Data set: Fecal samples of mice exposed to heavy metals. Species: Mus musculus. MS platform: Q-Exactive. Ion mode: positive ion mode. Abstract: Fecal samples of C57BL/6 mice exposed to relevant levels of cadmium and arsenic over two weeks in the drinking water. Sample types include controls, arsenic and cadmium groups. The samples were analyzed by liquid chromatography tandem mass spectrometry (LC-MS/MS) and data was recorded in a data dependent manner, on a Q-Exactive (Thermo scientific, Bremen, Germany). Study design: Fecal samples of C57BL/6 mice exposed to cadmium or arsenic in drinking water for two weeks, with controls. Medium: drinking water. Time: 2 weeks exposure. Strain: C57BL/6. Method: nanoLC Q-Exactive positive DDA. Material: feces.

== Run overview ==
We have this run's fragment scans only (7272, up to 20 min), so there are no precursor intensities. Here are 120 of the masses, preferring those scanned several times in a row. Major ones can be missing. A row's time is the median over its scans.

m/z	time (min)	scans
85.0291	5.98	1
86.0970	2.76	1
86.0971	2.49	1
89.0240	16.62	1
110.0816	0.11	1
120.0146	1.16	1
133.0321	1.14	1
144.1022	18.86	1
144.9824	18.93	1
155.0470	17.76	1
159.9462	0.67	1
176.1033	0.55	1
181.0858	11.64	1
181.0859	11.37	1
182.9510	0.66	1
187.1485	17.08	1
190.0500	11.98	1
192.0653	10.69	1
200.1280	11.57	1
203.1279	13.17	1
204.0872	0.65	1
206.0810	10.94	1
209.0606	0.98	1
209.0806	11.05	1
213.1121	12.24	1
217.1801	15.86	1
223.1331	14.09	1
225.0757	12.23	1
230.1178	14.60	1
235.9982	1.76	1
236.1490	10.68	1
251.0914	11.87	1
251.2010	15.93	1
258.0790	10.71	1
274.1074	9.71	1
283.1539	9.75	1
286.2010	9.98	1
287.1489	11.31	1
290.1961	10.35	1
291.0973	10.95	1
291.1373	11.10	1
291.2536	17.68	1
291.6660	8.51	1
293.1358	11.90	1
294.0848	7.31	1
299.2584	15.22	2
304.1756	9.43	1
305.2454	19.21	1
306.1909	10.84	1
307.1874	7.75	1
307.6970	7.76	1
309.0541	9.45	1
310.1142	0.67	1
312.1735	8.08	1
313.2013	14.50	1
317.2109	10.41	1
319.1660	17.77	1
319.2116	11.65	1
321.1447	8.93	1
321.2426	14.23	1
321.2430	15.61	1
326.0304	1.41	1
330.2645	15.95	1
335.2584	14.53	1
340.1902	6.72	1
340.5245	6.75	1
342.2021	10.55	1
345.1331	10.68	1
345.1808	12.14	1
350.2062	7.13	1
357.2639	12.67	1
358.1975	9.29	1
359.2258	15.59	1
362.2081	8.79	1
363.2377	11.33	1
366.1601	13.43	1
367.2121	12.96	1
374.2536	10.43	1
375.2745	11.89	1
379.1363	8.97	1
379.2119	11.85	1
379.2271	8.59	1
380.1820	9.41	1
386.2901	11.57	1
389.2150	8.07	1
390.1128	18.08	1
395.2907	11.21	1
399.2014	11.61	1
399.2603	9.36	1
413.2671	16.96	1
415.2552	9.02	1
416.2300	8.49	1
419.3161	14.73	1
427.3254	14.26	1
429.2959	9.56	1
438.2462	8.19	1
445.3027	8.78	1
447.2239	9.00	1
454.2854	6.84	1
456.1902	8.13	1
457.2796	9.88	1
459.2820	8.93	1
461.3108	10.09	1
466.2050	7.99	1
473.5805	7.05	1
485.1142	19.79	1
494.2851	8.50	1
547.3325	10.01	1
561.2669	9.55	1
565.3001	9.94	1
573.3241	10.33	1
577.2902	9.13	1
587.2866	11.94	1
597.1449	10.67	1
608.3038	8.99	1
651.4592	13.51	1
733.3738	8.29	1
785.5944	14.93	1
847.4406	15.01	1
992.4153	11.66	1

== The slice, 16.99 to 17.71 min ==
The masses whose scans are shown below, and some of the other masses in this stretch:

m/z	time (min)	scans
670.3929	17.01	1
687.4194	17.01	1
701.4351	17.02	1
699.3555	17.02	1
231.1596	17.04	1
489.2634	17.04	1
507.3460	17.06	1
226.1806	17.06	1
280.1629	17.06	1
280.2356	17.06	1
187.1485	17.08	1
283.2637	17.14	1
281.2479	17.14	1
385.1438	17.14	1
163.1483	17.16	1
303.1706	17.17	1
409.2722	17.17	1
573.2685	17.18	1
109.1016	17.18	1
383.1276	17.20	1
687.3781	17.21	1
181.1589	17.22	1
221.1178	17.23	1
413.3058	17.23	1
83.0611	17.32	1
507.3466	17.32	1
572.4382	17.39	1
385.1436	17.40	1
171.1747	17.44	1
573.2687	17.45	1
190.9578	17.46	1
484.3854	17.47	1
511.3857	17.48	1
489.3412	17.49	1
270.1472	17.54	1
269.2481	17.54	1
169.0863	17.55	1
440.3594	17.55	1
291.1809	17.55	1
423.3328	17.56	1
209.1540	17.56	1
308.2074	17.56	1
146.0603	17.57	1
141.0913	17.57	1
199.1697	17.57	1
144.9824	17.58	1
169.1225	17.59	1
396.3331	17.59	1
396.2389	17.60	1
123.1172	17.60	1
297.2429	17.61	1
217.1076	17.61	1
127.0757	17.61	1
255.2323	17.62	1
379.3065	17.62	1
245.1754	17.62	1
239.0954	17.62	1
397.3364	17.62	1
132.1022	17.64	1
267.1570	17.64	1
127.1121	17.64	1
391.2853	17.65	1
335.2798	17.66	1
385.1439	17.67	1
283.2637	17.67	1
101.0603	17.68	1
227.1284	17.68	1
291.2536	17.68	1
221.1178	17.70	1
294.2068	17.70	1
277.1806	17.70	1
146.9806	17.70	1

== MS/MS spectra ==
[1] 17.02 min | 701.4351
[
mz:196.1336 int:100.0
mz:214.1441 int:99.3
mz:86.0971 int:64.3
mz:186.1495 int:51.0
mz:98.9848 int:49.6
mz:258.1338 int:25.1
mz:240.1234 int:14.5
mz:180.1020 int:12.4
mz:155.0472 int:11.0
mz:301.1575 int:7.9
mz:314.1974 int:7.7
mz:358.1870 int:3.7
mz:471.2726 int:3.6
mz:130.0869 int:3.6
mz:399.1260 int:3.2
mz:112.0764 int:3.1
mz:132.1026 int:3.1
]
Likely formula C34H57N3O11 ([M+NH4]+, ion C34H61N4O11+). (p = 0.92). Class: Peptidomimetics.
Peak assignments:
  86.0971: C5H12N+
  180.1020: C10H14NO2+
  186.1495: C10H20NO2+
  196.1336: C11H18NO2+
  214.1441: C11H20NO3+
  240.1234: C12H18NO4+
  258.1338: C12H20NO5+
  301.1575: C17H21N2O3+
  314.1974: C16H28NO5+
Ranked candidates for C34H57N3O11 [M+NH4]+:
  CCC(C(=O)O)C1C(=O)OC(C(C)C)C(=O)N(C)C(C(C)C)C(=O)OC(C(C)C)C(=O)N(C)C(C(C)C)C(=O)OC(C(C)C)C(=O)N1C (in silico), p=6%
  CC(C)C1OC(=O)C(C(C)C)N(C)C(=O)C(C(C)C)OC(=O)C(C(C)CC(=O)O)N(C)C(=O)C(C(C)C)OC(=O)C(C(C)C)N(C)C1=O (in silico), p=4%
  CCC(C(=O)O)C1OC(=O)C(C(C)C)N(C)C(=O)C(C(C)C)OC(=O)C(C(C)C)N(C)C(=O)C(C(C)C)OC(=O)C(C(C)C)N(C)C1=O (in silico), p=3%
  something else, p=87%

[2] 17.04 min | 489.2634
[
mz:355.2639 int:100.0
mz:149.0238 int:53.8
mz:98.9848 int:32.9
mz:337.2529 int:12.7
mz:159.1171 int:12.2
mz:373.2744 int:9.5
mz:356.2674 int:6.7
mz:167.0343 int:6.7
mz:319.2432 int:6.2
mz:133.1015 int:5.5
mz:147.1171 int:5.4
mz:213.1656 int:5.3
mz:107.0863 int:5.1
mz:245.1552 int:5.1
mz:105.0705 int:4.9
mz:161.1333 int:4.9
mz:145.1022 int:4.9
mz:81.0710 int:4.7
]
Best ion formula, uncertain: C24H42O8P+. (p = 0.69).
Peak assignments:
  81.0710: C6H9+
  98.9848: H4O4P+
  105.0705: C8H9+
  107.0863: C8H11+
  133.1015: C10H13+
  145.1022: C11H13+
  147.1171: C11H15+
  149.0238: C8H5O3+
  159.1171: C12H15+
  161.1333: C12H17+
  167.0343: C8H7O4+
  213.1656: C16H21+
  245.1552: C16H21O2+
  337.2529: C17H38O4P+
Ranked candidates for C24H41O8P [M+H]+:
  CC(CCC(=O)O)C1CCC2C3C(O)CC4CC(OP(=O)(O)O)CCC4(C)C3CC(O)C12C, p=24%
  CC(CCC(=O)O)C1CCC2C3C(CCC12C)C1(C)CCC(O)CC1CC3(O)OP(=O)(O)O, p=6%
  CC(CCC(=O)O)C1CCC2C3C(O)CC4CC(O)(OP(=O)(O)O)CCC4(C)C3CCC12C, p=5%
  something else, p=65%

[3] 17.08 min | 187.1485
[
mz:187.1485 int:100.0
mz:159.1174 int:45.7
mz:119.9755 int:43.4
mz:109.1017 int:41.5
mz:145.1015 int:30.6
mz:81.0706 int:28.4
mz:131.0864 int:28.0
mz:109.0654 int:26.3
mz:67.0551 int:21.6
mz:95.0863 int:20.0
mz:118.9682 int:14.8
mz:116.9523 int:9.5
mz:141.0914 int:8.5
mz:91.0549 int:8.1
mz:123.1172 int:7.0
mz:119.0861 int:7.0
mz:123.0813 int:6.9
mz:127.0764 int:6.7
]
Composition C14H19+; not identified further. (p = 0.98).
Peak assignments:
  67.0551: C5H7+
  81.0706: C6H9+
  91.0549: C7H7+
  95.0863: C7H11+
  109.1017: C8H13+
  119.0861: C9H11+
  123.1172: C9H15+
  131.0864: C10H11+
  145.1015: C11H13+
  159.1174: C12H15+
  187.1485: C14H19+ precursor

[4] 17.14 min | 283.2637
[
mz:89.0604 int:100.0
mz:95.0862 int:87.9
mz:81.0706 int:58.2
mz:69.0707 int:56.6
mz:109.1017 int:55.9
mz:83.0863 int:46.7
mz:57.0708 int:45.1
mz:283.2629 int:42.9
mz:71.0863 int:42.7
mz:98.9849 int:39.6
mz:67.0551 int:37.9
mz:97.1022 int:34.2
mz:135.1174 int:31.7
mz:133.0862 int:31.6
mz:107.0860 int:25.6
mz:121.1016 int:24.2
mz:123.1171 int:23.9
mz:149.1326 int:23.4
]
Likely formula C18H34O2 ([M+H]+, ion C18H35O2+). (p = 0.81).
Peak assignments:
  57.0708: C4H9+
  67.0551: C5H7+
  69.0707: C5H9+
  71.0863: C5H11+
  81.0706: C6H9+
  83.0863: C6H11+
  95.0862: C7H11+
  97.1022: C7H13+
  107.0860: C8H11+
  109.1017: C8H13+
  121.1016: C9H13+
  123.1171: C9H15+
  135.1174: C10H15+
  149.1326: C11H17+
  283.2629: C18H35O2+ precursor

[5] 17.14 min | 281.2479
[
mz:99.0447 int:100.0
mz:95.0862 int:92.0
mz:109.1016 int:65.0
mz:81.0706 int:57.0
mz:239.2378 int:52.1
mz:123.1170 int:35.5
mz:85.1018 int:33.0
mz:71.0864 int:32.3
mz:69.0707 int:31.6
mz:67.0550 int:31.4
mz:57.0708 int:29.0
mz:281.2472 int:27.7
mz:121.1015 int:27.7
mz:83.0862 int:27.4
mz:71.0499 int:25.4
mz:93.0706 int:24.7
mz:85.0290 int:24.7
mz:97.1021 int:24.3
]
Composition C18H33O2+; not identified further. (p = 1.00).
Peak assignments:
  57.0708: C4H9+
  67.0550: C5H7+
  69.0707: C5H9+
  71.0499: C4H7O+
  71.0864: C5H11+
  81.0706: C6H9+
  83.0862: C6H11+
  85.0290: C4H5O2+
  85.1018: C6H13+
  93.0706: C7H9+
  95.0862: C7H11+
  97.1021: C7H13+
  99.0447: C5H7O2+
  109.1016: C8H13+
  121.1015: C9H13+
  123.1170: C9H15+
  239.2378: C16H31O+
  281.2472: C18H33O2+ precursor

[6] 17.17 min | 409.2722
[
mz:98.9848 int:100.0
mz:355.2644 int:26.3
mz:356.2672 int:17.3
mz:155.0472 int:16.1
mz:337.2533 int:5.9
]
Best ion formula, uncertain: C20H42O6P+. (p = 0.58).
Peak assignments:
  98.9848: H4O4P+
  155.0472: C4H12O4P+
  337.2533: C17H38O4P+

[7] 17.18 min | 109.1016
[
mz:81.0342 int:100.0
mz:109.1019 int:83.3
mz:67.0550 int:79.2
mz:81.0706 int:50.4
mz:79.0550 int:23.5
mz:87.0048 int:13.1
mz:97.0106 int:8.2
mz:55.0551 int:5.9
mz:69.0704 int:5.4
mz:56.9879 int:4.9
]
Composition C8H13+; not identified further. (p = 1.00).
Peak assignments:
  55.0551: C4H7+
  67.0550: C5H7+
  69.0704: C5H9+
  79.0550: C6H7+
  81.0706: C6H9+
  109.1019: C8H13+ precursor

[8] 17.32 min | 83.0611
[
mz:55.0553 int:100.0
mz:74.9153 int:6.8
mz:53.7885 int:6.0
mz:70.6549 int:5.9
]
Likely formula C4H6N2 ([M+H]+, ion C4H7N2+).

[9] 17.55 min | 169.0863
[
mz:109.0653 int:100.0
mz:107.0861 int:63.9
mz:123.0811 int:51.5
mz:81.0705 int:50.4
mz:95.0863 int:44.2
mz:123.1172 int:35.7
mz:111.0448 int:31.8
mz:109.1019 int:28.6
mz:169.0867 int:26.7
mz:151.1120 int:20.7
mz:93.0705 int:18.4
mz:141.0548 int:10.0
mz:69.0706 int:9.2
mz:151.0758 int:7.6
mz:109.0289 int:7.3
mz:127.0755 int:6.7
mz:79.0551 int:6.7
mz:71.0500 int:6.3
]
Likely formula C9H12O3 ([M+H]+, ion C9H13O3+). (p = 0.77).
Peak assignments:
  69.0706: C5H9+
  71.0500: C4H7O+
  79.0551: C6H7+
  81.0705: C6H9+
  93.0705: C7H9+
  95.0863: C7H11+
  107.0861: C8H11+
  109.0289: C6H5O2+
  109.0653: C7H9O+
  111.0448: C6H7O2+
  123.0811: C8H11O+
  127.0755: C7H11O2+
  141.0548: C7H9O3+
  151.0758: C9H11O2+
  169.0867: C9H13O3+ precursor

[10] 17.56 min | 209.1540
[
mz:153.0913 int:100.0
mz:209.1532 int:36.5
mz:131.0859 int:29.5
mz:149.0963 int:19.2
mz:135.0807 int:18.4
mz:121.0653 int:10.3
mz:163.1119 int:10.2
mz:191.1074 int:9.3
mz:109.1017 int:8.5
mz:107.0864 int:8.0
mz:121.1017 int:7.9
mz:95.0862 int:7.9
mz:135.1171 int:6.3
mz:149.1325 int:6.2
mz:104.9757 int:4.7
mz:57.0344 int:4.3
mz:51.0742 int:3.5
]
Composition C13H21O2+; not identified further. (p = 1.00).
Peak assignments:
  57.0344: C3H5O+
  95.0862: C7H11+
  107.0864: C8H11+
  109.1017: C8H13+
  121.0653: C8H9O+
  121.1017: C9H13+
  131.0859: C10H11+
  135.0807: C9H11O+
  135.1171: C10H15+
  149.0963: C10H13O+
  149.1325: C11H17+
  153.0913: C9H13O2+
  163.1119: C11H15O+
  209.1532: C13H21O2+ precursor

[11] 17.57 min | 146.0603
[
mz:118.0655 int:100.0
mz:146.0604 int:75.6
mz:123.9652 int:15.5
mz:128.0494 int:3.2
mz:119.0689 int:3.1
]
Composition C9H8NO+; not identified further. (p = 1.00).
Peak assignments:
  118.0655: C8H8N+
  146.0604: C9H8NO+ precursor

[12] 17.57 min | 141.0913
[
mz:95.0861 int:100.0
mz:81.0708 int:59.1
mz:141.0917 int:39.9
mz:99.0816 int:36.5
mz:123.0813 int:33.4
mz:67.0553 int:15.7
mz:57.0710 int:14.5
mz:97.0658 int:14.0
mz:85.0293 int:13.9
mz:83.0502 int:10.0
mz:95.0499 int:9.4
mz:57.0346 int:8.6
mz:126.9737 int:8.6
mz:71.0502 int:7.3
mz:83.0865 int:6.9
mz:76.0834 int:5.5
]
Composition C8H13O2+; not identified further. (p = 1.00).
Peak assignments:
  57.0346: C3H5O+
  57.0710: C4H9+
  67.0553: C5H7+
  71.0502: C4H7O+
  81.0708: C6H9+
  83.0502: C5H7O+
  83.0865: C6H11+
  85.0293: C4H5O2+
  95.0499: C6H7O+
  95.0861: C7H11+
  97.0658: C6H9O+
  99.0816: C6H11O+
  123.0813: C8H11O+
  141.0917: C8H13O2+ precursor
Ranked candidates for C8H14O3 [M+H-H2O]+:
  4-keto-n-caprylic acid, CCCCC(=O)CCC(=O)O, p=10%
  something else, p=90%

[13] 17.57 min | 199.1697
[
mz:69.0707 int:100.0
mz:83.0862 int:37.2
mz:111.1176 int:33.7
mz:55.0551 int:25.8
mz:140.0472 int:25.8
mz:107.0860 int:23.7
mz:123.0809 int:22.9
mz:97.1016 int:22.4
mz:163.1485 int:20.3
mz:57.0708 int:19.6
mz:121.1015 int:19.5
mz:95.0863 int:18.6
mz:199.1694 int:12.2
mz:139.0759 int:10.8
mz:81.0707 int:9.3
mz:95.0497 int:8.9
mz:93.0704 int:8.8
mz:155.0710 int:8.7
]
Composition C12H23O2+; not identified further. (p = 1.00).
Peak assignments:
  55.0551: C4H7+
  57.0708: C4H9+
  69.0707: C5H9+
  81.0707: C6H9+
  83.0862: C6H11+
  93.0704: C7H9+
  95.0497: C6H7O+
  95.0863: C7H11+
  97.1016: C7H13+
  107.0860: C8H11+
  111.1176: C8H15+
  121.1015: C9H13+
  163.1485: C12H19+
  199.1694: C12H23O2+ precursor

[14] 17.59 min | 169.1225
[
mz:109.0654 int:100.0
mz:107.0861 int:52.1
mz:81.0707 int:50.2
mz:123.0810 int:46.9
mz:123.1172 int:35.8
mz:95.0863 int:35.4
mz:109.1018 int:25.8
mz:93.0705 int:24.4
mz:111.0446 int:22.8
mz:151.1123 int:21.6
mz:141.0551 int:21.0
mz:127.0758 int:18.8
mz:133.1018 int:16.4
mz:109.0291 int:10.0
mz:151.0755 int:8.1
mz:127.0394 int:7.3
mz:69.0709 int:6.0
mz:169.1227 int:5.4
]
Composition C10H17O2+; not identified further. (p = 1.00).
Peak assignments:
  69.0709: C5H9+
  81.0707: C6H9+
  93.0705: C7H9+
  95.0863: C7H11+
  107.0861: C8H11+
  109.0654: C7H9O+
  109.1018: C8H13+
  111.0446: C6H7O2+
  123.0810: C8H11O+
  123.1172: C9H15+
  127.0758: C7H11O2+
  133.1018: C10H13+
  151.1123: C10H15O+
  169.1227: C10H17O2+ precursor

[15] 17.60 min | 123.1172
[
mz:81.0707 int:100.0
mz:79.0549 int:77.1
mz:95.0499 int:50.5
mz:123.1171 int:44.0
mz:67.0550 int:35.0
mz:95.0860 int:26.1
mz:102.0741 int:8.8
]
Composition C9H15+; not identified further. (p = 1.00).
Peak assignments:
  67.0550: C5H7+
  79.0549: C6H7+
  81.0707: C6H9+
  95.0860: C7H11+
  123.1171: C9H15+ precursor

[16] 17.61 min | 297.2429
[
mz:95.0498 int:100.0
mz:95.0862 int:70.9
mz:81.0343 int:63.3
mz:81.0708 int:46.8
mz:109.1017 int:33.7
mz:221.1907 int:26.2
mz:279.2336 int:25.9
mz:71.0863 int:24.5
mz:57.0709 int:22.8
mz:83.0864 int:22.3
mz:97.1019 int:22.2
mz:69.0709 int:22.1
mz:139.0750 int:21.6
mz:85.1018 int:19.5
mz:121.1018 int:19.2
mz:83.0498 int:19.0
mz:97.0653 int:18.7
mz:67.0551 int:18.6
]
Composition C18H33O3+; not identified further. (p = 1.00).
Peak assignments:
  57.0709: C4H9+
  67.0551: C5H7+
  69.0709: C5H9+
  71.0863: C5H11+
  81.0343: C5H5O+
  81.0708: C6H9+
  83.0498: C5H7O+
  83.0864: C6H11+
  85.1018: C6H13+
  95.0498: C6H7O+
  95.0862: C7H11+
  97.0653: C6H9O+
  97.1019: C7H13+
  109.1017: C8H13+
  121.1018: C9H13+
  139.0750: C8H11O2+
  221.1907: C15H25O+
  279.2336: C18H31O2+

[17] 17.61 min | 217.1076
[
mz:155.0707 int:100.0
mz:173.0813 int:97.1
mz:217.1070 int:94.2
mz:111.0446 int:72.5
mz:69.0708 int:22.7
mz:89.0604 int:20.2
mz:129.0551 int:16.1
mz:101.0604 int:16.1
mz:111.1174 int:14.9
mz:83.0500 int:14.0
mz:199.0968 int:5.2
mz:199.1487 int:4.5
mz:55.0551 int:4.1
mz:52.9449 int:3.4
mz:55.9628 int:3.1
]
Likely formula C10H16O5 ([M+H]+, ion C10H17O5+). (p = 0.80).
Peak assignments:
  55.0551: C4H7+
  69.0708: C5H9+
  83.0500: C5H7O+
  89.0604: C4H9O2+
  101.0604: C5H9O2+
  111.0446: C6H7O2+
  111.1174: C8H15+
  129.0551: C6H9O3+
  155.0707: C8H11O3+
  173.0813: C8H13O4+
  199.0968: C10H15O4+
  217.1070: C10H17O5+ precursor
Ranked candidates:
  Lactone G (AA-DEG), O=C1CCCCC(=O)OCCOCCO1 as [M+H]+, p=31%
  bis(2-hydroxyethyl) hexanedioate, O=C(CCCCC(=O)OCCO)OCCO as [M+H-H2O]+, p=8%
  something else, p=61%

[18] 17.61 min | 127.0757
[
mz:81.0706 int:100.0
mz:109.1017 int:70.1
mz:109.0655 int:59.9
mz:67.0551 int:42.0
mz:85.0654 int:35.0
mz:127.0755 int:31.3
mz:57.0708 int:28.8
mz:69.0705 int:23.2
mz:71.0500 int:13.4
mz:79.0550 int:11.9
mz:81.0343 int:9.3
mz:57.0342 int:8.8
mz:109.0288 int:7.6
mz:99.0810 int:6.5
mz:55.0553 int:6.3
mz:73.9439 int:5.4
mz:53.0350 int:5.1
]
Composition C7H11O2+; not identified further. (p = 1.00).
Peak assignments:
  55.0553: C4H7+
  57.0342: C3H5O+
  57.0708: C4H9+
  67.0551: C5H7+
  69.0705: C5H9+
  71.0500: C4H7O+
  79.0550: C6H7+
  81.0343: C5H5O+
  81.0706: C6H9+
  85.0654: C5H9O+
  99.0810: C6H11O+
  109.0655: C7H9O+
  127.0755: C7H11O2+ precursor

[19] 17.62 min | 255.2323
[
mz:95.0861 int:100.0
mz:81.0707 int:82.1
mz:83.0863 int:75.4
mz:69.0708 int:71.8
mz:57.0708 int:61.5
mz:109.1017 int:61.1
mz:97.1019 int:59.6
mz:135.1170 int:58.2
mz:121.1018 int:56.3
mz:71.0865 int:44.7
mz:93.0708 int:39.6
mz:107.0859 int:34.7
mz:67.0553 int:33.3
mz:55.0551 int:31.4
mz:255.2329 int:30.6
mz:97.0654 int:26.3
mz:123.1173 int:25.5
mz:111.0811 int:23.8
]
Composition C16H31O2+; not identified further. (p = 1.00).
Peak assignments:
  55.0551: C4H7+
  57.0708: C4H9+
  67.0553: C5H7+
  69.0708: C5H9+
  71.0865: C5H11+
  81.0707: C6H9+
  83.0863: C6H11+
  93.0708: C7H9+
  95.0861: C7H11+
  97.0654: C6H9O+
  97.1019: C7H13+
  107.0859: C8H11+
  109.1017: C8H13+
  111.0811: C7H11O+
  121.1018: C9H13+
  123.1173: C9H15+
  135.1170: C10H15+
  255.2329: C16H31O2+ precursor

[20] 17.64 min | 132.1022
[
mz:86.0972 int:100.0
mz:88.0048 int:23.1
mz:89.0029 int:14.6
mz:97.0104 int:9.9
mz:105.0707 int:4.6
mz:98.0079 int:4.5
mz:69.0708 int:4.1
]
Likely formula C6H13NO2 ([M+H]+, ion C6H14NO2+). (p = 0.99). Class: Carboxylic acids and derivatives.
Peak assignments:
  69.0708: C5H9+
  86.0972: C5H12N+
Ranked candidates for C6H13NO2 [M+H]+:
  Leucine, CC(C)CC(N)C(=O)O, p=13%
  Isoleucine, CCC(C)C(N)C(=O)O, p=6%
  Norleucine, CCCCC(N)C(=O)O, p=4%
  something else, p=77%

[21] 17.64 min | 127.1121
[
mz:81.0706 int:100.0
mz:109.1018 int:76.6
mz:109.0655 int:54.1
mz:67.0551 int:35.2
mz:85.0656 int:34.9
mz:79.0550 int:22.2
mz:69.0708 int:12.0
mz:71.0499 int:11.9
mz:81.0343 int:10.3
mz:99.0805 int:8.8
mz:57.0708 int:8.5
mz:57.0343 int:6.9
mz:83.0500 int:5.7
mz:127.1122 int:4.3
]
Likely formula C8H14O ([M+H]+, ion C8H15O+). (p = 0.96).
Peak assignments:
  57.0343: C3H5O+
  57.0708: C4H9+
  67.0551: C5H7+
  69.0708: C5H9+
  71.0499: C4H7O+
  79.0550: C6H7+
  81.0706: C6H9+
  83.0500: C5H7O+
  85.0656: C5H9O+
  99.0805: C6H11O+
  109.1018: C8H13+
  127.1122: C8H15O+ precursor

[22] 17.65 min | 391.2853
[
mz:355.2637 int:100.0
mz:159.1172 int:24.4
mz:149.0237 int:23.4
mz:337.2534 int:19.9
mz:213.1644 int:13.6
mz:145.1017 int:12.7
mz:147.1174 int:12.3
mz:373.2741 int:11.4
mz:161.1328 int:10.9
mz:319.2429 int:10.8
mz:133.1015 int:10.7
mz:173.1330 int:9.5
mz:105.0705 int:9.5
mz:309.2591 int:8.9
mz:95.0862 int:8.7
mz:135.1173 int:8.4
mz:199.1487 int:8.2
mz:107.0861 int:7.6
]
Likely formula C24H38O4 ([M+H]+, ion C24H39O4+). (p = 0.79). Class: Steroids and steroid derivatives.
Peak assignments:
  95.0862: C7H11+
  105.0705: C8H9+
  107.0861: C8H11+
  133.1015: C10H13+
  135.1173: C10H15+
  145.1017: C11H13+
  147.1174: C11H15+
  149.0237: C8H5O3+
  159.1172: C12H15+
  161.1328: C12H17+
  173.1330: C13H17+
  199.1487: C15H19+
  213.1644: C16H21+
  309.2591: C23H33+
  319.2429: C24H31+
  337.2534: C24H33O+
  355.2637: C24H35O2+
  373.2741: C24H37O3+
Ranked candidates for C24H38O4 [M+H]+:
  CC(CCC(=O)O)C1CCC2C3CC(=O)C4CC(O)CCC4(C)C3CCC12C, p=9%
  3beta,7beta-Dihydroxychol-5-en-24-oic Acid, CC(CCC(=O)O)C1CCC2C3C(O)C=C4CC(O)CCC4(C)C3CCC12C, p=5%
  something else, p=86%

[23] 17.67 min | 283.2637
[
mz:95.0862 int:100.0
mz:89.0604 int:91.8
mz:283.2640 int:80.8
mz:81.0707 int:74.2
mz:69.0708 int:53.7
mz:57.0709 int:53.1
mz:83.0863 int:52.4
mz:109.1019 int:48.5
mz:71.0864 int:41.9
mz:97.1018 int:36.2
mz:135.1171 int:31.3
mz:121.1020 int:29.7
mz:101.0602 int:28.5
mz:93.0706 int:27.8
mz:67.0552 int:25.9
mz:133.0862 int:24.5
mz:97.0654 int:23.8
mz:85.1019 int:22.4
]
Likely formula C18H34O2 ([M+H]+, ion C18H35O2+). (p = 0.82).
Peak assignments:
  57.0709: C4H9+
  67.0552: C5H7+
  69.0708: C5H9+
  71.0864: C5H11+
  81.0707: C6H9+
  83.0863: C6H11+
  85.1019: C6H13+
  93.0706: C7H9+
  95.0862: C7H11+
  97.0654: C6H9O+
  97.1018: C7H13+
  101.0602: C5H9O2+
  109.1019: C8H13+
  121.1020: C9H13+
  135.1171: C10H15+
  283.2640: C18H35O2+ precursor

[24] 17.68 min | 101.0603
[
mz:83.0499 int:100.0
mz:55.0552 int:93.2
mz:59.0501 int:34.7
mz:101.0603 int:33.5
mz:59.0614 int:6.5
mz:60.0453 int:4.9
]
Composition C5H9O2+; not identified further. (p = 1.00). Class: Lactones.
Peak assignments:
  55.0552: C4H7+
  59.0501: C3H7O+
  83.0499: C5H7O+
  101.0603: C5H9O2+ precursor

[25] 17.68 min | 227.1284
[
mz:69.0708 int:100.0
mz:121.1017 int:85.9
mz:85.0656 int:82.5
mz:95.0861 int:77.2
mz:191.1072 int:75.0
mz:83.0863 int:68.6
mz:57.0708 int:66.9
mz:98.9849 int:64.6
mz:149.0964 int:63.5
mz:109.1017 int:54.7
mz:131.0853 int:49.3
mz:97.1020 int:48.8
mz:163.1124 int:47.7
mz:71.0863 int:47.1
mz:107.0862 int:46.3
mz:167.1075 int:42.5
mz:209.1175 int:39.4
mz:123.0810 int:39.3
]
Likely formula C12H18O4 ([M+H]+, ion C12H19O4+). (p = 0.89).
Peak assignments:
  57.0708: C4H9+
  69.0708: C5H9+
  71.0863: C5H11+
  83.0863: C6H11+
  85.0656: C5H9O+
  95.0861: C7H11+
  97.1020: C7H13+
  107.0862: C8H11+
  109.1017: C8H13+
  121.1017: C9H13+
  123.0810: C8H11O+
  131.0853: C10H11+
  149.0964: C10H13O+
  163.1124: C11H15O+
  167.1075: C10H15O2+
  191.1072: C12H15O2+
  209.1175: C12H17O3+

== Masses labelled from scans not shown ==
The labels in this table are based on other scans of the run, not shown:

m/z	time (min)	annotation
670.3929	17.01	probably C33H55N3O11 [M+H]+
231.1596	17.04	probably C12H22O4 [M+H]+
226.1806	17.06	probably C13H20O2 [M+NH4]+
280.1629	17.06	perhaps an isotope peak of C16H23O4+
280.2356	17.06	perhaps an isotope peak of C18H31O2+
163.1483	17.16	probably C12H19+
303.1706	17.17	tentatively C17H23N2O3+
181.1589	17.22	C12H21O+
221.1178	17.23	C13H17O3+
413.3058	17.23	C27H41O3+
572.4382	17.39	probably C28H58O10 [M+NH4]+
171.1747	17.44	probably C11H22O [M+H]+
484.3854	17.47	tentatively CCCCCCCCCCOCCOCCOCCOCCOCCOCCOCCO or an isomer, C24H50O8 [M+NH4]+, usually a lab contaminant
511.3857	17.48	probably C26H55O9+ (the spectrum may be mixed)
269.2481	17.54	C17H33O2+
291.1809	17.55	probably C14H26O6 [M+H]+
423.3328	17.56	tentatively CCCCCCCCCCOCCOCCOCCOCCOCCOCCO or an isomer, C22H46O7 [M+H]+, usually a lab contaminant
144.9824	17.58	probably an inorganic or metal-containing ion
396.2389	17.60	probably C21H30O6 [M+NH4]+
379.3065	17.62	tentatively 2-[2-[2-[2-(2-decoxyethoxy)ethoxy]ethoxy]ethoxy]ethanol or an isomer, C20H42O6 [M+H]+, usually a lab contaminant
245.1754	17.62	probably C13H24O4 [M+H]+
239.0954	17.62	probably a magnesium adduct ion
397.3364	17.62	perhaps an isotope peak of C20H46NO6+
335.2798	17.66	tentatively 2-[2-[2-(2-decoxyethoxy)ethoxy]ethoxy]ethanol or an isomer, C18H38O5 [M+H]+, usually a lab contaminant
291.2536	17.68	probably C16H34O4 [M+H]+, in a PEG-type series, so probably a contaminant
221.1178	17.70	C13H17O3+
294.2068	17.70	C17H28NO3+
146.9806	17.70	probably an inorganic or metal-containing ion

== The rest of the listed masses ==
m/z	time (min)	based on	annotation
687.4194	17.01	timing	probably [M+NH4]+ of the molecule that gives 670.3929 (C33H55N3O11)
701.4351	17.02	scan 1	probably C34H57N3O11 [M+NH4]+
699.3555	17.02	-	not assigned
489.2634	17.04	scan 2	tentatively C24H42O8P+
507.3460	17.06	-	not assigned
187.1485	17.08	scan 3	C14H19+
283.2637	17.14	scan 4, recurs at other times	probably C18H34O2 [M+H]+ (perhaps background, or a peak's tail)
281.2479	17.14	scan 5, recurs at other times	C18H33O2+ (perhaps background, or a peak's tail)
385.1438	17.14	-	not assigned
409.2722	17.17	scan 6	tentatively C20H42O6P+
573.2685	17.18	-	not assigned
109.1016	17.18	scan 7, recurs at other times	C8H13+ (perhaps background, or a peak's tail)
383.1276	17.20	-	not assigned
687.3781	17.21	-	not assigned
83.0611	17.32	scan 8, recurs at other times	probably C4H6N2 [M+H]+ (perhaps background, or a peak's tail)
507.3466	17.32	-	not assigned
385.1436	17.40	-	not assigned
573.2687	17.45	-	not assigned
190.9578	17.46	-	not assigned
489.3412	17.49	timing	probably [M+Na]+ of the molecule that gives 484.3854 (tentatively CCCCCCCCCCOCCOCCOCCOCCOCCOCCOCCO or an isomer), usually a lab contaminant
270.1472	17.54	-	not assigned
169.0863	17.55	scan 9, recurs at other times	probably C9H12O3 [M+H]+ (perhaps background, or a peak's tail)
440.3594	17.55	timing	probably [M+NH4]+ of the molecule that gives 423.3328 (tentatively CCCCCCCCCCOCCOCCOCCOCCOCCOCCO or an isomer), usually a lab contaminant
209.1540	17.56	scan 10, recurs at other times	C13H21O2+ (perhaps background, or a peak's tail)
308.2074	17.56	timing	probably [M+NH4]+ of the molecule that gives 291.1809 (C14H26O6)
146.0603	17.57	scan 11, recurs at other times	C9H8NO+ (perhaps background, or a peak's tail)
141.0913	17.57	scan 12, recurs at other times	C8H13O2+ (perhaps background, or a peak's tail)
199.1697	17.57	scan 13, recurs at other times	C12H23O2+ (perhaps background, or a peak's tail)
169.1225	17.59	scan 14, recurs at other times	C10H17O2+ (perhaps background, or a peak's tail)
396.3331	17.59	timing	probably [M+NH4]+ of the molecule that gives 379.3065 (C20H42O6), usually a lab contaminant
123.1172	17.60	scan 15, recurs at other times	C9H15+ (perhaps background, or a peak's tail)
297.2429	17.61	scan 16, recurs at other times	C18H33O3+ (perhaps background, or a peak's tail)
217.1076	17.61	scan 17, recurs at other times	probably C10H16O5 [M+H]+ (perhaps background, or a peak's tail)
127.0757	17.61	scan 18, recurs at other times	C7H11O2+ (perhaps background, or a peak's tail)
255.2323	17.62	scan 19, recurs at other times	C16H31O2+ (perhaps background, or a peak's tail)
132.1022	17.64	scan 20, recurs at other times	probably C6H13NO2 [M+H]+ (perhaps background, or a peak's tail)
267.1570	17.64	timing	probably [M+Na]+ of the molecule that gives 245.1754 (C13H24O4)
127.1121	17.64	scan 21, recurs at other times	probably C8H14O [M+H]+ (perhaps background, or a peak's tail)
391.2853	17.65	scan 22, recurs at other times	probably C24H38O4 [M+H]+ (perhaps background, or a peak's tail)
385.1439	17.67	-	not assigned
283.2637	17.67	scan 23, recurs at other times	probably C18H34O2 [M+H]+ (perhaps background, or a peak's tail)
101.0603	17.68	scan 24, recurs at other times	C5H9O2+ (perhaps background, or a peak's tail)
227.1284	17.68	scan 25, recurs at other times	probably C12H18O4 [M+H]+ (perhaps background, or a peak's tail)
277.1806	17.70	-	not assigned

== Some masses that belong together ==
- At 17.01 min, 2 masses probably come from one molecule, C33H55N3O11: 670.3929 [M+H]+ and 687.4194 [M+NH4]+.
- At 17.47 min, 2 masses probably come from one molecule, tentatively CCCCCCCCCCOCCOCCOCCOCCOCCOCCOCCO or an isomer (C24H50O8), usually a lab contaminant: 484.3854 [M+NH4]+ and 489.3412 [M+Na]+.
- At 17.55 min, 2 masses probably come from one molecule, C14H26O6: 291.1809 [M+H]+ and 308.2074 [M+NH4]+.
- At 17.56 min, 2 masses probably come from one molecule, tentatively CCCCCCCCCCOCCOCCOCCOCCOCCOCCO or an isomer (C22H46O7), usually a lab contaminant: 423.3328 [M+H]+ and 440.3594 [M+NH4]+.
- At 17.62 min, 2 masses probably come from one molecule, tentatively 2-[2-[2-[2-(2-decoxyethoxy)ethoxy]ethoxy]ethoxy]ethanol or an isomer (C20H42O6), usually a lab contaminant: 379.3065 [M+H]+ and 396.3331 [M+NH4]+.
- At 17.62 min, 2 masses probably come from one molecule, C13H24O4: 245.1754 [M+H]+ and 267.1570 [M+Na]+.